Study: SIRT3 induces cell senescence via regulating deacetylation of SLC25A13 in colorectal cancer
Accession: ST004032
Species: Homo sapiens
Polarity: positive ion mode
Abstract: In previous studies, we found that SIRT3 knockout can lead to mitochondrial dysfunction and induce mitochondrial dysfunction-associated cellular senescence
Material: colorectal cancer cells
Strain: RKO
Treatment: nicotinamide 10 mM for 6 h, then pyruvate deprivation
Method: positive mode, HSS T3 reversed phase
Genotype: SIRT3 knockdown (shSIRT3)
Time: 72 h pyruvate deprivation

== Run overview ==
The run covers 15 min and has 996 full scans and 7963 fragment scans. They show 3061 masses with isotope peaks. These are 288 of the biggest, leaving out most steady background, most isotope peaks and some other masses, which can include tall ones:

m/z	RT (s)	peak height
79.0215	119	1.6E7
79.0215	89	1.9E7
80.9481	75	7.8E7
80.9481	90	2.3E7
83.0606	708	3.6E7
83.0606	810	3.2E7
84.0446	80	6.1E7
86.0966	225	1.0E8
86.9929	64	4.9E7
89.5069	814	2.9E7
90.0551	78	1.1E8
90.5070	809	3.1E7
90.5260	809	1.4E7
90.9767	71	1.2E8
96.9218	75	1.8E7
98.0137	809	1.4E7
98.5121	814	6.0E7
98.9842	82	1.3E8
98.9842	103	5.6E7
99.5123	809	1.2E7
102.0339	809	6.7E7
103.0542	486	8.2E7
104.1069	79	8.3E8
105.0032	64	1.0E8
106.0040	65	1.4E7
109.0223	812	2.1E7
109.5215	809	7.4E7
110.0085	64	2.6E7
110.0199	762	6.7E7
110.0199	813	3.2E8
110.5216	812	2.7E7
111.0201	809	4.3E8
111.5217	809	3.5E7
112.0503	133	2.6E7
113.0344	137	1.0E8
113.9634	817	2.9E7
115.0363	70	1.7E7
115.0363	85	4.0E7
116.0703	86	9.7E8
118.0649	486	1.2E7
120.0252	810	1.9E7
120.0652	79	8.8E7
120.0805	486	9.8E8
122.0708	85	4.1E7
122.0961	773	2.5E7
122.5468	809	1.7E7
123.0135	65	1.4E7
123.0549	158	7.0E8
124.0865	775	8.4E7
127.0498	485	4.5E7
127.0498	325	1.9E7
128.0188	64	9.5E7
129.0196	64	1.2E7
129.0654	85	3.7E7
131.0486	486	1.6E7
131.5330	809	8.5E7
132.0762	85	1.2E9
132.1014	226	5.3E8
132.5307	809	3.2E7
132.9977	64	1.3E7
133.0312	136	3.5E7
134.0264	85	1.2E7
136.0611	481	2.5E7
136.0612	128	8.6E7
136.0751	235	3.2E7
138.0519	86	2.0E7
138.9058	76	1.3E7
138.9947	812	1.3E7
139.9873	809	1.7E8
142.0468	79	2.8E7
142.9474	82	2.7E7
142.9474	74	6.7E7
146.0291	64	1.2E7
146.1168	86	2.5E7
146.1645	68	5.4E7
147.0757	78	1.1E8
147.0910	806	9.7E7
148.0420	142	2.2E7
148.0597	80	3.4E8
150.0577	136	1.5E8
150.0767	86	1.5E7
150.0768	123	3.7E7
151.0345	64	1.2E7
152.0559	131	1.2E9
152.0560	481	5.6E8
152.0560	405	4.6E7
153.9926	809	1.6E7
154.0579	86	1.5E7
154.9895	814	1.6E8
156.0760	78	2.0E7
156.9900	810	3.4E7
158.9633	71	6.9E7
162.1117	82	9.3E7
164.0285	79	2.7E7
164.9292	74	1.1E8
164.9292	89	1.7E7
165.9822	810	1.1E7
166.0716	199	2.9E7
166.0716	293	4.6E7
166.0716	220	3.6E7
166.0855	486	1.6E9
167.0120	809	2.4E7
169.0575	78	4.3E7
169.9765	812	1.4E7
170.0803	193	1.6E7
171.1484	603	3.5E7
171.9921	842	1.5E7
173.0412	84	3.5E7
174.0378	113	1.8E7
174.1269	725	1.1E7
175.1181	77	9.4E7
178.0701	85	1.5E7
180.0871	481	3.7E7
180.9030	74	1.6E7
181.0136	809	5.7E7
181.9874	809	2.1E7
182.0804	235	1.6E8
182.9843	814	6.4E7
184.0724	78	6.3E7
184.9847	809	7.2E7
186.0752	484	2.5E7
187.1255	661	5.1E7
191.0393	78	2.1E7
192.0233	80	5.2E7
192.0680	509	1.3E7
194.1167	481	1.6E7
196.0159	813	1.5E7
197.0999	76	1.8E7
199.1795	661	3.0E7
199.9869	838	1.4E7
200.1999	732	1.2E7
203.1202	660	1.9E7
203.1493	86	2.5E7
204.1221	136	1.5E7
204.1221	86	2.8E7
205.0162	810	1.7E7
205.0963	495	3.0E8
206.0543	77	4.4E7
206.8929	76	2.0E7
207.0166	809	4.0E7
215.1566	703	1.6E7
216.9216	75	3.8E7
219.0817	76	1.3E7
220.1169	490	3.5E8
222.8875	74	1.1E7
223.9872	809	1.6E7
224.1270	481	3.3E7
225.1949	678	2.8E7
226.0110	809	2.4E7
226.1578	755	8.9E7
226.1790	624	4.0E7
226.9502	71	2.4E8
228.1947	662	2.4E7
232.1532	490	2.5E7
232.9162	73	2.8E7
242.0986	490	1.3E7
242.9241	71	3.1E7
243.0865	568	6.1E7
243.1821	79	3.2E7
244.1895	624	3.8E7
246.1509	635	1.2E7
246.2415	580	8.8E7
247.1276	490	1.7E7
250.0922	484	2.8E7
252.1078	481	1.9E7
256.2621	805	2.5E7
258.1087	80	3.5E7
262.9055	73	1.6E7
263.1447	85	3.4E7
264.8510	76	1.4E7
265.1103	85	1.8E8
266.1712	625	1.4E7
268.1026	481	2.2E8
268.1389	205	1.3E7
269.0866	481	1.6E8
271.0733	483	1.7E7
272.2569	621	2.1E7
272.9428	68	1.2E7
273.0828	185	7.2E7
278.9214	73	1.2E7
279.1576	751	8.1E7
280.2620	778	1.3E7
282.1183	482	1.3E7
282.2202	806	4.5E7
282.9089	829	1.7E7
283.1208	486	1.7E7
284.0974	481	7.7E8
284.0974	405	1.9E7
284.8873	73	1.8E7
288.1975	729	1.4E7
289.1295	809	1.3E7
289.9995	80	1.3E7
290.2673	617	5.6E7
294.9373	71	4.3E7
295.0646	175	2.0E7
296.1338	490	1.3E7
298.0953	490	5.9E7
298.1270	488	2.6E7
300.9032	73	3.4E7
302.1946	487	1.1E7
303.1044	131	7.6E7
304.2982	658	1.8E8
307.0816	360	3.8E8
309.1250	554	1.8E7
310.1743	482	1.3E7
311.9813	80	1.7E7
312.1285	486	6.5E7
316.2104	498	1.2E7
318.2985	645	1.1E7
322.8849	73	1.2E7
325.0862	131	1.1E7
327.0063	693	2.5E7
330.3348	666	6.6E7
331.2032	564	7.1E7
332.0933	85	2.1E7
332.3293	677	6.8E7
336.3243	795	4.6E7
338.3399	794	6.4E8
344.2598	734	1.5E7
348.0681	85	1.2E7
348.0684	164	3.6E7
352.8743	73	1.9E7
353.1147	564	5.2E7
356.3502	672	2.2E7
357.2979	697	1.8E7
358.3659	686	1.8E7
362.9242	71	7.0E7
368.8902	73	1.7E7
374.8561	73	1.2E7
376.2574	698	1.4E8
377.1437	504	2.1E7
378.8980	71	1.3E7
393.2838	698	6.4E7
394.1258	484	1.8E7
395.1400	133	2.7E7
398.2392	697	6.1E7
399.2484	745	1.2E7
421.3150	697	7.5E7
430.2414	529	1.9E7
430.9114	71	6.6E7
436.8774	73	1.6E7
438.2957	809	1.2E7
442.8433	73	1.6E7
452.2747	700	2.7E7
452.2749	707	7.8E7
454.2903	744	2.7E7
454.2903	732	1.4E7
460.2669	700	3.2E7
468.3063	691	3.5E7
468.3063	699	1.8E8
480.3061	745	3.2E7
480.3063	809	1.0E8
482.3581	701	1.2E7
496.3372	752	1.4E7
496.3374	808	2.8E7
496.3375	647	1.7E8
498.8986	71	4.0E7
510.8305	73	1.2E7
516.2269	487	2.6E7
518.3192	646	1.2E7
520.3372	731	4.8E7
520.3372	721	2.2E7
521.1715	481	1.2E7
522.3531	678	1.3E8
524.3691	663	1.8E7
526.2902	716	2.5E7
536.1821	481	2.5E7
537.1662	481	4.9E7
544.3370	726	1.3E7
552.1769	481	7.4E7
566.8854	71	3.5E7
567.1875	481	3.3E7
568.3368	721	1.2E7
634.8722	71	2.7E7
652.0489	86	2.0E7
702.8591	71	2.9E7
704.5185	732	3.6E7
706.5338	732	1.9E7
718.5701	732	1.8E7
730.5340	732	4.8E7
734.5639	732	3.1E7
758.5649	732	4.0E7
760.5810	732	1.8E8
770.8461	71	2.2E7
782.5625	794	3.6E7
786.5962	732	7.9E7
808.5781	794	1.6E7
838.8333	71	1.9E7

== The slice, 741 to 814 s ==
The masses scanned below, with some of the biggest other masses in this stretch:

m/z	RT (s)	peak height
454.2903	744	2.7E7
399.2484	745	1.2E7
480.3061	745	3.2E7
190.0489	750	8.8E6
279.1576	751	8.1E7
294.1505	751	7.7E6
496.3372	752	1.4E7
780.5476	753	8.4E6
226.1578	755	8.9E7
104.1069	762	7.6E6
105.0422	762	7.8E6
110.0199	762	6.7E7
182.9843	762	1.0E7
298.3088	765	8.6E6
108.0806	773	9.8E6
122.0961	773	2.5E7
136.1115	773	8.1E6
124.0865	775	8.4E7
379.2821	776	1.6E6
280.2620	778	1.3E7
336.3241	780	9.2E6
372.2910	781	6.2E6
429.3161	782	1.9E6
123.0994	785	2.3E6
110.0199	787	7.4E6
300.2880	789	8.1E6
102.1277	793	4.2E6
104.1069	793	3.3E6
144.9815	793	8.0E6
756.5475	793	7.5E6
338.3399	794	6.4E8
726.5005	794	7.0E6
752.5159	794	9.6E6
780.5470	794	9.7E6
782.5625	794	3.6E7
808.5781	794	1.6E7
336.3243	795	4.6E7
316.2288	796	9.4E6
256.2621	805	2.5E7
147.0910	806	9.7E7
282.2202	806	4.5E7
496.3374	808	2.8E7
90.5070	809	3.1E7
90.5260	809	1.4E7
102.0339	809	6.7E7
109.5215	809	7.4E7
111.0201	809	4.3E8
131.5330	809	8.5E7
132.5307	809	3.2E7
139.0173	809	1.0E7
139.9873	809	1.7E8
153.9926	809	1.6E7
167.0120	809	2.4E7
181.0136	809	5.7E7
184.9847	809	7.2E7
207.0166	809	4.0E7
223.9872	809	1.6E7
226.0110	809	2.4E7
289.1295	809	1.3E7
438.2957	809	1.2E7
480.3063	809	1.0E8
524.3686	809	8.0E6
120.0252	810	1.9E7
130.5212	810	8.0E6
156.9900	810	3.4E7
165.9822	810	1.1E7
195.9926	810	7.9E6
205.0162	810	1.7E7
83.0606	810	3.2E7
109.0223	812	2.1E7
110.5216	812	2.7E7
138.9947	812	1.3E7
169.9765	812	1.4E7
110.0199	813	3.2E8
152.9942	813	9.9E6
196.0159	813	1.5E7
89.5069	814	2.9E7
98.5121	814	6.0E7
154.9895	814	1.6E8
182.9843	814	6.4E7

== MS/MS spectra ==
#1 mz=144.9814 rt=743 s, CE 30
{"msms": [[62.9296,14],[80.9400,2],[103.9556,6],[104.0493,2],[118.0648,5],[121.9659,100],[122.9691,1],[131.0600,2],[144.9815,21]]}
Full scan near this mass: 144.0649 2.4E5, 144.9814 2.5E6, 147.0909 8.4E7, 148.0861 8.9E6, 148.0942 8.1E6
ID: Reads as inorganic or metal-containing ion. Confidence 0.80.

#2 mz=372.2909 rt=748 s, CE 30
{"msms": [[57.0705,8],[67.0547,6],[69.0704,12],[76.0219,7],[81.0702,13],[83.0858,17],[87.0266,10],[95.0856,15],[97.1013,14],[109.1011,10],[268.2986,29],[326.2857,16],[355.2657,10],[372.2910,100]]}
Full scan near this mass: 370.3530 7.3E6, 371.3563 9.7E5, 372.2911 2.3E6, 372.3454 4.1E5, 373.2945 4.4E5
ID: Ion C21H42NO2S+, likely [M+H]+ of C21H41NO2S; structure open. Confidence 0.92. Class: Carboxylic acids and derivatives.
Candidates for C21H41NO2S [M+H]+, with the chance of each:
- CCCCCCCCCCCCCCCCCC1NC(C(=O)O)CS1 (in silico) (20%)
- not listed (80%)
Fragment ions:
- 372.2910 precursor
- 355.2657 C21H39O2S+ (loss of NH3)
- 268.2986 C18H38N+
- 109.1011 C8H13+
- 97.1013 C7H13+
- 95.0856 C7H11+
- 87.0266 C4H7S+
- 83.0858 C6H11+
- 81.0702 C6H9+
- 76.0219 C2H6NS+
- 69.0704 C5H9+
- 67.0547 C5H7+
- 57.0705 C4H9+

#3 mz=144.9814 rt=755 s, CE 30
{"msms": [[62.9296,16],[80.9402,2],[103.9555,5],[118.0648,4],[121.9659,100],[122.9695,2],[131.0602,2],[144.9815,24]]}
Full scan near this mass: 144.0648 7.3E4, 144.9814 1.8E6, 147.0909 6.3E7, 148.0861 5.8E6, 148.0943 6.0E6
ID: Reads as inorganic or metal-containing ion. Confidence 0.80.

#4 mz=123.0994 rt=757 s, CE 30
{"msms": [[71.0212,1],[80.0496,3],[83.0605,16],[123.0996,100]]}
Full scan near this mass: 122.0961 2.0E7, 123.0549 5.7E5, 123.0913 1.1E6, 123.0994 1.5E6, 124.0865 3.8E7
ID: Best ion formula, uncertain: C8H12N+. The selected precursor is its M+1 isotope peak. The spectrum may be mixed.

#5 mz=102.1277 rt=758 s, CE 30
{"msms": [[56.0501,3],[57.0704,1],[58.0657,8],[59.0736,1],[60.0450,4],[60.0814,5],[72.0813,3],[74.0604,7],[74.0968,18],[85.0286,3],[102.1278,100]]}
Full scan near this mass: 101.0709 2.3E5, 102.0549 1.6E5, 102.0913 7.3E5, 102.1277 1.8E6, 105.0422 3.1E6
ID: Likely Triethylamine, CCN(CC)CC (C6H15N, [M+H]+). Confidence 0.73. Class: Organonitrogen compounds.
Candidates for C6H15N [M+H]+, with the chance of each:
- Triethylamine, CCN(CC)CC (73%)
- not listed (27%)
Fragment ions:
- 102.1278 precursor
- 74.0968 C4H12N+ (loss of C2H4)
- 72.0813 C4H10N+ (loss of C2H6)
- 60.0814 C3H10N+ (loss of C3H6)
- 58.0657 C3H8N+ (loss of C3H8)
- 57.0704 C4H9+ (loss of C2H7N)

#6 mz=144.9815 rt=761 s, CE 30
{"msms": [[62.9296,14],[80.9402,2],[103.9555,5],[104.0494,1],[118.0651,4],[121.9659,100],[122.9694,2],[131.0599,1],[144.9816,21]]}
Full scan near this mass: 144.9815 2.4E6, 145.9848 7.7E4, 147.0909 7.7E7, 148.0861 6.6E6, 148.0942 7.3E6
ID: Reads as inorganic or metal-containing ion. Confidence 0.80.

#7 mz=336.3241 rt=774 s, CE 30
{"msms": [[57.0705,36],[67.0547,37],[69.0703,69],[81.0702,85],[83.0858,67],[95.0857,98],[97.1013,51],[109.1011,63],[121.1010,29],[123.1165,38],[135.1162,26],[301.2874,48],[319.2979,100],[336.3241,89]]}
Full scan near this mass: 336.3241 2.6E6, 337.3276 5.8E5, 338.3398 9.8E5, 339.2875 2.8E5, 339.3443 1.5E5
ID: Tentatively the lipid FA 22:2 amide (C22H41NO, [M+H]+). Confidence 0.61.
Fragment ions:
- 336.3241 precursor
- 319.2979 C22H39O+ (loss of NH3)
- 135.1162 C10H15+
- 123.1165 C9H15+
- 121.1010 C9H13+
- 109.1011 C8H13+
- 97.1013 C7H13+
- 95.0857 C7H11+
- 83.0858 C6H11+
- 81.0702 C6H9+
- 69.0703 C5H9+
- 67.0547 C5H7+
- 57.0705 C4H9+

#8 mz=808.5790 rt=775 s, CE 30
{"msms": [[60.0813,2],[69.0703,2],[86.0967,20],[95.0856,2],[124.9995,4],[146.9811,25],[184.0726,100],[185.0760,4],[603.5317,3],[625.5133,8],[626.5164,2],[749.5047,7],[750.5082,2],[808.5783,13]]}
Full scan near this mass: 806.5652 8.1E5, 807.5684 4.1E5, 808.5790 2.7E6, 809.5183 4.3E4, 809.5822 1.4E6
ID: Best ion formula, uncertain: C44H84NNaO8P+. Confidence 0.52.
Fragment ions:
- 808.5783 precursor
- 146.9811 C2H5NaO4P+
- 86.0967 C5H12N+

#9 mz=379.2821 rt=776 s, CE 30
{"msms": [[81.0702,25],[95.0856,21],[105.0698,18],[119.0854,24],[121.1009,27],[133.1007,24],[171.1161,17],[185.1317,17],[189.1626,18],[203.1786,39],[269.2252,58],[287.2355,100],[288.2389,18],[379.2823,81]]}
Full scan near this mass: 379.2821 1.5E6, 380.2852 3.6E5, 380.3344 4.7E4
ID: Ion formula C23H39O4+; adduct and structure open. Confidence 1.00. Class: Glycerolipids.
Fragment ions:
- 379.2823 precursor
- 269.2252 C20H29+
- 203.1786 C15H23+
- 189.1626 C14H21+
- 185.1317 C14H17+
- 171.1161 C13H15+
- 133.1007 C10H13+
- 121.1009 C9H13+
- 119.0854 C9H11+
- 105.0698 C8H9+
- 95.0856 C7H11+
- 81.0702 C6H9+

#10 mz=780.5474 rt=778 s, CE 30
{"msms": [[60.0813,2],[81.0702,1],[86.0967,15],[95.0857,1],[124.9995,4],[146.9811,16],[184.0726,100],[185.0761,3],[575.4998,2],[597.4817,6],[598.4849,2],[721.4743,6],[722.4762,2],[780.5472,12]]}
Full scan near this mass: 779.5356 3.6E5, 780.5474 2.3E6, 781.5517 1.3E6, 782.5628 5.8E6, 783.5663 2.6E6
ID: Best ion formula, uncertain: C42H80NNaO8P+. Confidence 0.62. Class: Glycerophospholipids.
Fragment ions:
- 780.5472 precursor
- 721.4743 C39H71NaO8P+ (loss of C3H9N)
- 146.9811 C2H5NaO4P+
- 86.0967 C5H12N+

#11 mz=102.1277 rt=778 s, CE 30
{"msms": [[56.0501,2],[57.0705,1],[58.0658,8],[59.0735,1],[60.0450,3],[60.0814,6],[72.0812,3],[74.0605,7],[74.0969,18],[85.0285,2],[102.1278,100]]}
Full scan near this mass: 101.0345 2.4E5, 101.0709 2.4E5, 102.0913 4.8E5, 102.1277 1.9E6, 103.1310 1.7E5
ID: Likely Triethylamine, CCN(CC)CC (C6H15N, [M+H]+). Confidence 0.73. Class: Organonitrogen compounds.
Candidates for C6H15N [M+H]+, with the chance of each:
- Triethylamine, CCN(CC)CC (73%)
- not listed (27%)
Fragment ions:
- 102.1278 precursor
- 74.0969 C4H12N+ (loss of C2H4)
- 72.0812 C4H10N+ (loss of C2H6)
- 60.0814 C3H10N+ (loss of C3H6)
- 58.0658 C3H8N+ (loss of C3H8)
- 57.0705 C4H9+ (loss of C2H7N)

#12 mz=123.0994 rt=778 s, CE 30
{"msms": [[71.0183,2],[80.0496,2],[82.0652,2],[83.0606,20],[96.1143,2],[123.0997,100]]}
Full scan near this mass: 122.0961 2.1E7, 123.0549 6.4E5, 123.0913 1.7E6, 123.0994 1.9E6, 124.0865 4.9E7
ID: Best ion formula, uncertain: C8H12N+. The selected precursor is its M+1 isotope peak. The spectrum may be mixed.

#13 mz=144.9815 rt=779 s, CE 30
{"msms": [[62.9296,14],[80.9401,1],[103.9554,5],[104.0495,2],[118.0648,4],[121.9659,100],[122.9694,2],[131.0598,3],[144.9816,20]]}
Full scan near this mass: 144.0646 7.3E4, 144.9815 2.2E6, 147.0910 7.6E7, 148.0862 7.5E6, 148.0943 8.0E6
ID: Reads as inorganic or metal-containing ion. Confidence 0.80.

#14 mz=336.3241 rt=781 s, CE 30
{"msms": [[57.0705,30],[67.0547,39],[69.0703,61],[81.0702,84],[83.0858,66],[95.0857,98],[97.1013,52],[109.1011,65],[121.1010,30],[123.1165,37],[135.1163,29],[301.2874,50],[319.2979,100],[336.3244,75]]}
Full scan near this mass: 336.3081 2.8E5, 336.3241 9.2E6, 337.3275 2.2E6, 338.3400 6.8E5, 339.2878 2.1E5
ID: Ion formula C22H42NO+; adduct and structure open. Confidence 0.99.
Fragment ions:
- 336.3244 precursor
- 135.1163 C10H15+
- 123.1165 C9H15+
- 121.1010 C9H13+
- 109.1011 C8H13+
- 97.1013 C7H13+
- 95.0857 C7H11+
- 83.0858 C6H11+
- 81.0702 C6H9+
- 69.0703 C5H9+
- 67.0547 C5H7+
- 57.0705 C4H9+

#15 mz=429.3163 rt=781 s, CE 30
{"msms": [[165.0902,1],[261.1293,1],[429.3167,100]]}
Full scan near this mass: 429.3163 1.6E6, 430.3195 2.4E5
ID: Ion formula C22H46NaO6+; adduct and structure open. Another ion of the same compound would help confirm this.

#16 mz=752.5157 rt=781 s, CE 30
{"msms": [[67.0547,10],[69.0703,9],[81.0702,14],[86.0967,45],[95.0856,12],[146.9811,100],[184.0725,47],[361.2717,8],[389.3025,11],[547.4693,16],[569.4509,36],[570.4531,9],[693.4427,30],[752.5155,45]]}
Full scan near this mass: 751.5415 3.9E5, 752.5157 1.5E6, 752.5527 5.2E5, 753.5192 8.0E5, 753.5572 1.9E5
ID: Ion formula C40H76NNaO8P+; adduct and structure open. Confidence 0.93. Class: Glycerophospholipids.
Fragment ions:
- 752.5155 precursor
- 547.4693 C33H64NaO4+
- 389.3025 C23H42NaO3+
- 361.2717 C21H38NaO3+
- 146.9811 C2H5NaO4P+
- 95.0856 C7H11+
- 86.0967 C5H12N+
- 81.0702 C6H9+
- 69.0703 C5H9+
- 67.0547 C5H7+

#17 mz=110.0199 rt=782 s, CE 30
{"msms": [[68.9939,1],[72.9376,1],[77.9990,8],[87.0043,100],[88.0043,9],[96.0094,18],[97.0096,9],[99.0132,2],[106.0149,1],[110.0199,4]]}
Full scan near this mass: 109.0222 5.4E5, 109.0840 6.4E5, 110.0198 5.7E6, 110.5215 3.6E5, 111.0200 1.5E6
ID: Reads as inorganic or metal-containing ion. Confidence 0.92.

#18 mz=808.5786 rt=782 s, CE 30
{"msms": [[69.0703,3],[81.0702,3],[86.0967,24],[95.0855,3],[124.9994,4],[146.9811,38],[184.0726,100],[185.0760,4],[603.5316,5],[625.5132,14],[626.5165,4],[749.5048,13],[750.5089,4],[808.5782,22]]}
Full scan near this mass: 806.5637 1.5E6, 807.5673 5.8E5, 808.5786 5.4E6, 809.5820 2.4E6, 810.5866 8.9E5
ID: Best ion formula, uncertain: C44H84NNaO8P+. Confidence 0.52.
Fragment ions:
- 808.5782 precursor
- 603.5316 C37H72NaO4+
- 146.9811 C2H5NaO4P+
- 86.0967 C5H12N+

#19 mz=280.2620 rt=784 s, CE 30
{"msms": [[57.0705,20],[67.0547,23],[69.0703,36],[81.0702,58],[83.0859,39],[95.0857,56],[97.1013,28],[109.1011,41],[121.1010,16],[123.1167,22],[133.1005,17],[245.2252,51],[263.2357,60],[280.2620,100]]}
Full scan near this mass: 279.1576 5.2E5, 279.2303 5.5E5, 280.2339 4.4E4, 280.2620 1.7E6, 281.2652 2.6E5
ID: Ion formula C18H34NO+; adduct and structure open. Confidence 1.00. Class: Fatty Acyls.
Fragment ions:
- 280.2620 precursor
- 263.2357 C18H31O+ (loss of NH3)
- 245.2252 C18H29+ (loss of H2O + NH3)
- 133.1005 C10H13+
- 123.1167 C9H15+
- 121.1010 C9H13+
- 109.1011 C8H13+
- 97.1013 C7H13+
- 95.0857 C7H11+
- 83.0859 C6H11+
- 81.0702 C6H9+
- 69.0703 C5H9+
- 67.0547 C5H7+
- 57.0705 C4H9+

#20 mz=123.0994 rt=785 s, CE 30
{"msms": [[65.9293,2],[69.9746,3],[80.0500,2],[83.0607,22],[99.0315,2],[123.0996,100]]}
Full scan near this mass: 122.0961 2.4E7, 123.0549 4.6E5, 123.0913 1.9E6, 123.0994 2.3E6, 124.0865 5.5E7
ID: Best ion formula, uncertain: C8H12N+. The selected precursor is its M+1 isotope peak. The spectrum may be mixed.

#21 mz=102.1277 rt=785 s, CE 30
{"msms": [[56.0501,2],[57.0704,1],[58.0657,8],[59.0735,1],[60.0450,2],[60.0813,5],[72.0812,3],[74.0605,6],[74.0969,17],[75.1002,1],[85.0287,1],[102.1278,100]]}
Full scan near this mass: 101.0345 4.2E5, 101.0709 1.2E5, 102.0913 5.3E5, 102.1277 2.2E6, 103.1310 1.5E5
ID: Likely Triethylamine, CCN(CC)CC (C6H15N, [M+H]+). Confidence 0.73. Class: Organonitrogen compounds.
Candidates for C6H15N [M+H]+, with the chance of each:
- Triethylamine, CCN(CC)CC (73%)
- not listed (27%)
Fragment ions:
- 102.1278 precursor
- 74.0969 C4H12N+ (loss of C2H4)
- 72.0812 C4H10N+ (loss of C2H6)
- 60.0813 C3H10N+ (loss of C3H6)
- 58.0657 C3H8N+ (loss of C3H8)
- 57.0704 C4H9+ (loss of C2H7N)

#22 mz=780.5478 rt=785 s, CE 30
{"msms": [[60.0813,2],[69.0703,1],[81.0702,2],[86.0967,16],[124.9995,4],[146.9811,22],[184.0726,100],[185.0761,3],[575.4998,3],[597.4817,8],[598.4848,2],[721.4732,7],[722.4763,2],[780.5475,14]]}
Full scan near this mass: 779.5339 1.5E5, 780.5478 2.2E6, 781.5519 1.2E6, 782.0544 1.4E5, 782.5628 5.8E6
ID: Best ion formula, uncertain: C42H80NNaO8P+. Confidence 0.62. Class: Glycerophospholipids.
Fragment ions:
- 780.5475 precursor
- 146.9811 C2H5NaO4P+
- 86.0967 C5H12N+

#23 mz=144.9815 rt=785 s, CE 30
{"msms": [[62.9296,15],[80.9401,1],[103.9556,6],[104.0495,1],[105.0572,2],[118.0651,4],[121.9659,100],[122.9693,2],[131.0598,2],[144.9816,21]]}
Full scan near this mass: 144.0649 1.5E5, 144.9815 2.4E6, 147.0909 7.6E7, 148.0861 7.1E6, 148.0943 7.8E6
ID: Reads as inorganic or metal-containing ion. Confidence 0.80.

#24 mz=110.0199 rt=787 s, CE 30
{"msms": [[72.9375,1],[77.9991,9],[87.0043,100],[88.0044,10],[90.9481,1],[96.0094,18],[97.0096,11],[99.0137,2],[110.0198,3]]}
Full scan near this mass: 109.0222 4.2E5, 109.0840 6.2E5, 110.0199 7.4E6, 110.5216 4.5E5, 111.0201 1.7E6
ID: Reads as inorganic or metal-containing ion. A better scan would help confirm this. Confidence 0.90.

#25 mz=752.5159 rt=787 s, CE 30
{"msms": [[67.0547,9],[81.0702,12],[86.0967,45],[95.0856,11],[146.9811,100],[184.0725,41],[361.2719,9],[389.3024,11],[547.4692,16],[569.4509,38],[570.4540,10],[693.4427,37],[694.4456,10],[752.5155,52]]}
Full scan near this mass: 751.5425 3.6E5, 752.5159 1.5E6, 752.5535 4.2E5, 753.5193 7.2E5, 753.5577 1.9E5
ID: Ion C40H76NNaO8P+, likely [M+Na]+ of C40H76NO8P; structure open. Confidence 0.86. Class: Glycerophospholipids.
Fragment ions:
- 752.5155 precursor
- 547.4692 C33H64NaO4+
- 389.3024 C23H42NaO3+
- 361.2719 C21H38NaO3+
- 146.9811 C2H5NaO4P+
- 95.0856 C7H11+
- 86.0967 C5H12N+
- 81.0702 C6H9+
- 67.0547 C5H7+

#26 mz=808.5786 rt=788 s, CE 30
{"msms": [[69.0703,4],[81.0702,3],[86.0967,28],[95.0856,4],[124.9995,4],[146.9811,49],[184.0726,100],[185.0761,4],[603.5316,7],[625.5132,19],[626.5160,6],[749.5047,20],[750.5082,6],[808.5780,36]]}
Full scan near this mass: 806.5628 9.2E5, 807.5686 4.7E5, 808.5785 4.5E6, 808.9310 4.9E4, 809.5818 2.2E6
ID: Best ion formula, uncertain: C44H84NNaO8P+. Confidence 0.75. Class: Glycerophospholipids. A better scan would help confirm this.
Fragment ions:
- 808.5780 precursor
- 603.5316 C37H72NaO4+
- 146.9811 C2H5NaO4P+
- 95.0856 C7H11+
- 86.0967 C5H12N+

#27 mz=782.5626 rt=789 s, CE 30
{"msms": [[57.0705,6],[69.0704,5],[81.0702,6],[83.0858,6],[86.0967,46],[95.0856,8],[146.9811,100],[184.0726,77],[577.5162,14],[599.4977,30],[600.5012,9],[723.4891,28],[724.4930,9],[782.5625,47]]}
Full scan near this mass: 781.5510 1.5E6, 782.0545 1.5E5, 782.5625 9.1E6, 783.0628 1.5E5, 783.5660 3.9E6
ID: Ion C42H82NNaO8P+, likely [M+Na]+ of C42H82NO8P; structure open. Confidence 0.72. Class: Glycerophospholipids.
Fragment ions:
- 782.5625 precursor
- 146.9811 C2H5NaO4P+
- 95.0856 C7H11+
- 86.0967 C5H12N+
- 83.0858 C6H11+
- 81.0702 C6H9+
- 69.0704 C5H9+
- 57.0705 C4H9+

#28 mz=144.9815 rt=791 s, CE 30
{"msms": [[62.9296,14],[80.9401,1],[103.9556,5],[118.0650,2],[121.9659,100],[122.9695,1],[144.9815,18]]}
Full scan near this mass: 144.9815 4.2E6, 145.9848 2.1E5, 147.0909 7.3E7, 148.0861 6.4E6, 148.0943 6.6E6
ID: Reads as inorganic or metal-containing ion. Confidence 0.80.

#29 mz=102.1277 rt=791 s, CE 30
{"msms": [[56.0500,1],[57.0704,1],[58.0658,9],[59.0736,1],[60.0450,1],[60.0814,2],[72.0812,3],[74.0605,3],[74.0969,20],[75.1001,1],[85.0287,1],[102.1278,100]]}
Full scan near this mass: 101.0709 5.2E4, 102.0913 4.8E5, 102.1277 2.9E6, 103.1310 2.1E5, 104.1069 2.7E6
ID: Likely Triethylamine, CCN(CC)CC (C6H15N, [M+H]+). Confidence 0.76. Class: Organonitrogen compounds.
Candidates for C6H15N [M+H]+, with the chance of each:
- Triethylamine, CCN(CC)CC (76%)
- not listed (24%)
Fragment ions:
- 102.1278 precursor
- 74.0969 C4H12N+ (loss of C2H4)
- 72.0812 C4H10N+ (loss of C2H6)
- 60.0814 C3H10N+ (loss of C3H6)
- 58.0658 C3H8N+ (loss of C3H8)

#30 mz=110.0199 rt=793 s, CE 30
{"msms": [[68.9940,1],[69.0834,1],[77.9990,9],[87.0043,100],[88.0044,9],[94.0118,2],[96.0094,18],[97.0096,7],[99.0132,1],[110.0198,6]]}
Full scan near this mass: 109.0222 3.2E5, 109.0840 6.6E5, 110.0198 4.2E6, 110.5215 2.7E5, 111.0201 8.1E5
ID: Reads as inorganic or metal-containing ion. A better scan would help confirm this. Confidence 0.90.

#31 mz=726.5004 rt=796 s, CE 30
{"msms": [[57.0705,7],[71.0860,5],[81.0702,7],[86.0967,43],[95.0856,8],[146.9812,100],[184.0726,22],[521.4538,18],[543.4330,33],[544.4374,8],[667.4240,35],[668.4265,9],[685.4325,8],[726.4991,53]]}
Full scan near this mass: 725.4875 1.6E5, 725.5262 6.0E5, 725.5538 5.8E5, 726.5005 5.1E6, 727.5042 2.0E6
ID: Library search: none. No formula scored well. Low-mass fragments fit 95.0856 C7H11+, 86.0967 C5H12N+, 81.0702 C6H9+, 71.0860 C5H11+.

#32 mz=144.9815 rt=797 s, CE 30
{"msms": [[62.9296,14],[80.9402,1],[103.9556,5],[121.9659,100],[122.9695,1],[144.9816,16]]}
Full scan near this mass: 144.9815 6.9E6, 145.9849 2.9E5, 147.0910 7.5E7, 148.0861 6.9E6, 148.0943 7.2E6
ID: Reads as inorganic or metal-containing ion. Confidence 0.80.

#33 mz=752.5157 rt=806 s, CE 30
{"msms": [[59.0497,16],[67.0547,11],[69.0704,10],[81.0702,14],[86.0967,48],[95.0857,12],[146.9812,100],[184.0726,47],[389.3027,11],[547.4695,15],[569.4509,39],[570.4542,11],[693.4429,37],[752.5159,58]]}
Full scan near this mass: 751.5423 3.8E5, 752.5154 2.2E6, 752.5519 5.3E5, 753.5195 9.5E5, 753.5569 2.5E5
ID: Ion formula C40H76NNaO8P+; adduct and structure open. Confidence 0.93. Class: Glycerophospholipids.
Fragment ions:
- 752.5159 precursor
- 389.3027 C23H42NaO3+
- 146.9812 C2H5NaO4P+
- 95.0857 C7H11+
- 86.0967 C5H12N+
- 81.0702 C6H9+
- 69.0704 C5H9+
- 67.0547 C5H7+
- 59.0497 C3H7O+

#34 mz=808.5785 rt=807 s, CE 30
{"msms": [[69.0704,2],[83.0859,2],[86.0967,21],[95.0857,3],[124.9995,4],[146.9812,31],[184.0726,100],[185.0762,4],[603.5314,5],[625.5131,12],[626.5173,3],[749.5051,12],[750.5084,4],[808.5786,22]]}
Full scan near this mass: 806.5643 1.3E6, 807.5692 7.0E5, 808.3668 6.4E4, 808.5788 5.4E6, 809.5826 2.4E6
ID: Best ion formula, uncertain: C44H84NNaO8P+. Confidence 0.75. Class: Glycerophospholipids. A better scan would help confirm this.
Fragment ions:
- 808.5786 precursor
- 603.5314 C37H72NaO4+
- 146.9812 C2H5NaO4P+
- 86.0967 C5H12N+

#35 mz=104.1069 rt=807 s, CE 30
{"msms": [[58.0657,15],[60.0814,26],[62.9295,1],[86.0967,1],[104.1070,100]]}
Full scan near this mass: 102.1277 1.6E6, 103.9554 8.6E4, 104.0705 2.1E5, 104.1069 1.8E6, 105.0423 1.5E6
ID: [M]+ of C5H14NO; a weak lead is Choline, C[N+](C)(C)CCO or something close to it. Confidence 0.62. Class: Organonitrogen compounds.
Candidates for C5H14NO [M]+, with the chance of each:
- Choline, C[N+](C)(C)CCO (47%)
- not listed (53%)
Fragment ions:
- 104.1070 precursor
- 60.0814 C3H10N+ (loss of C2H4O)
- 58.0657 C3H8N+ (loss of C2H6O)

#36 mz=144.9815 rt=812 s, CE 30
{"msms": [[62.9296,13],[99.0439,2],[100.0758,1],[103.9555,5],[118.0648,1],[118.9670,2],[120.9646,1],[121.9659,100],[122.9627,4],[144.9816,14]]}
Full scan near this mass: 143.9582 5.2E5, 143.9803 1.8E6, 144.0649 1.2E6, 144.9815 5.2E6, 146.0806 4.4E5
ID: Reads as inorganic or metal-containing ion. Confidence 0.80.

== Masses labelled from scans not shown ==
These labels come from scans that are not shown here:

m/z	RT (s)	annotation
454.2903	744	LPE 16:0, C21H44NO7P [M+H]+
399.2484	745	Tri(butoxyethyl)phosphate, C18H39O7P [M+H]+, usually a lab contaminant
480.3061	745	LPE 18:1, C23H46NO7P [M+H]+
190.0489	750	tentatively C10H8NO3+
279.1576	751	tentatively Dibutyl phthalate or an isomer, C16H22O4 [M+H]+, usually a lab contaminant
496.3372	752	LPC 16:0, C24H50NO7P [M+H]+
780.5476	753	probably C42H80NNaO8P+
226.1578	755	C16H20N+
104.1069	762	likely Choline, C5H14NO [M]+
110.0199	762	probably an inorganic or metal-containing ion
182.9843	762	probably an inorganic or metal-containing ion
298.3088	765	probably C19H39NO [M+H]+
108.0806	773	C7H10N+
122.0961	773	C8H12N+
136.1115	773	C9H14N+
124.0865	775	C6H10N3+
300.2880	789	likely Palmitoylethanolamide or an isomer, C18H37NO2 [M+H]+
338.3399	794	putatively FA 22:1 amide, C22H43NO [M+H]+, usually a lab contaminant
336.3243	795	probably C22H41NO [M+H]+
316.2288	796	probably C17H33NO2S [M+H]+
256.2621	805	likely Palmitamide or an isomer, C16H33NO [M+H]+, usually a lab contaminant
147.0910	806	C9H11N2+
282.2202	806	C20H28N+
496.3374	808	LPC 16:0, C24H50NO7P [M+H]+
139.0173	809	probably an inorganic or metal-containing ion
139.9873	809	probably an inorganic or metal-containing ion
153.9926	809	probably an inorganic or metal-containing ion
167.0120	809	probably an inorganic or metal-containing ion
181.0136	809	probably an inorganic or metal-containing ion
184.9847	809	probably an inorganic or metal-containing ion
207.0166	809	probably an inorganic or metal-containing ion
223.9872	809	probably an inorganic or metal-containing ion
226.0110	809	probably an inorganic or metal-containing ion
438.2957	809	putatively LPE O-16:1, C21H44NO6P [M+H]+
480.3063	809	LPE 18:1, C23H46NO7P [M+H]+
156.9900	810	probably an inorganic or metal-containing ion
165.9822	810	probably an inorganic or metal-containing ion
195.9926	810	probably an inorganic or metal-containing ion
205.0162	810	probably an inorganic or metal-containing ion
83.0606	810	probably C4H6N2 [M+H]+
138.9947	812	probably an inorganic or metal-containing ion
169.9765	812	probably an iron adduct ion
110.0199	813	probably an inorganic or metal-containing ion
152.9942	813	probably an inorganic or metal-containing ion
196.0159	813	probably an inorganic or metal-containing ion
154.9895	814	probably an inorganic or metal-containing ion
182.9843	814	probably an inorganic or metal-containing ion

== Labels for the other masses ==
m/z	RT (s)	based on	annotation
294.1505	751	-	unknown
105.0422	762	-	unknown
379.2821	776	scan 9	C23H39O4+
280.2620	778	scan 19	C18H34NO+
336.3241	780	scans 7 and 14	tentatively FA 22:2 amide, C22H41NO [M+H]+, usually a lab contaminant
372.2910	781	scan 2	probably C21H41NO2S [M+H]+
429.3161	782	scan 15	probably C22H46NaO6+
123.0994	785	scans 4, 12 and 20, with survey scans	probably an isotope peak of 122.0961
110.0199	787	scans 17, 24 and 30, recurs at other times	probably an inorganic or metal-containing ion (perhaps background, or a peak's tail)
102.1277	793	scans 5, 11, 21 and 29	likely Triethylamine, C6H15N [M+H]+, usually a lab contaminant
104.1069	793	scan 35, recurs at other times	tentatively Choline or an isomer, C5H14NO [M]+ (perhaps background, or a peak's tail)
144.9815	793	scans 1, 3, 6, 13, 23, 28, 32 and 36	probably an inorganic or metal-containing ion
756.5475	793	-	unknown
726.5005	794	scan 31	unknown
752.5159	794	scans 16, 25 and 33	probably C40H76NO8P [M+Na]+
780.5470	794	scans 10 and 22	tentatively C42H80NNaO8P+
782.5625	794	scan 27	probably C42H82NO8P [M+Na]+
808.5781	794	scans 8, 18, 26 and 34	tentatively C44H84NNaO8P+
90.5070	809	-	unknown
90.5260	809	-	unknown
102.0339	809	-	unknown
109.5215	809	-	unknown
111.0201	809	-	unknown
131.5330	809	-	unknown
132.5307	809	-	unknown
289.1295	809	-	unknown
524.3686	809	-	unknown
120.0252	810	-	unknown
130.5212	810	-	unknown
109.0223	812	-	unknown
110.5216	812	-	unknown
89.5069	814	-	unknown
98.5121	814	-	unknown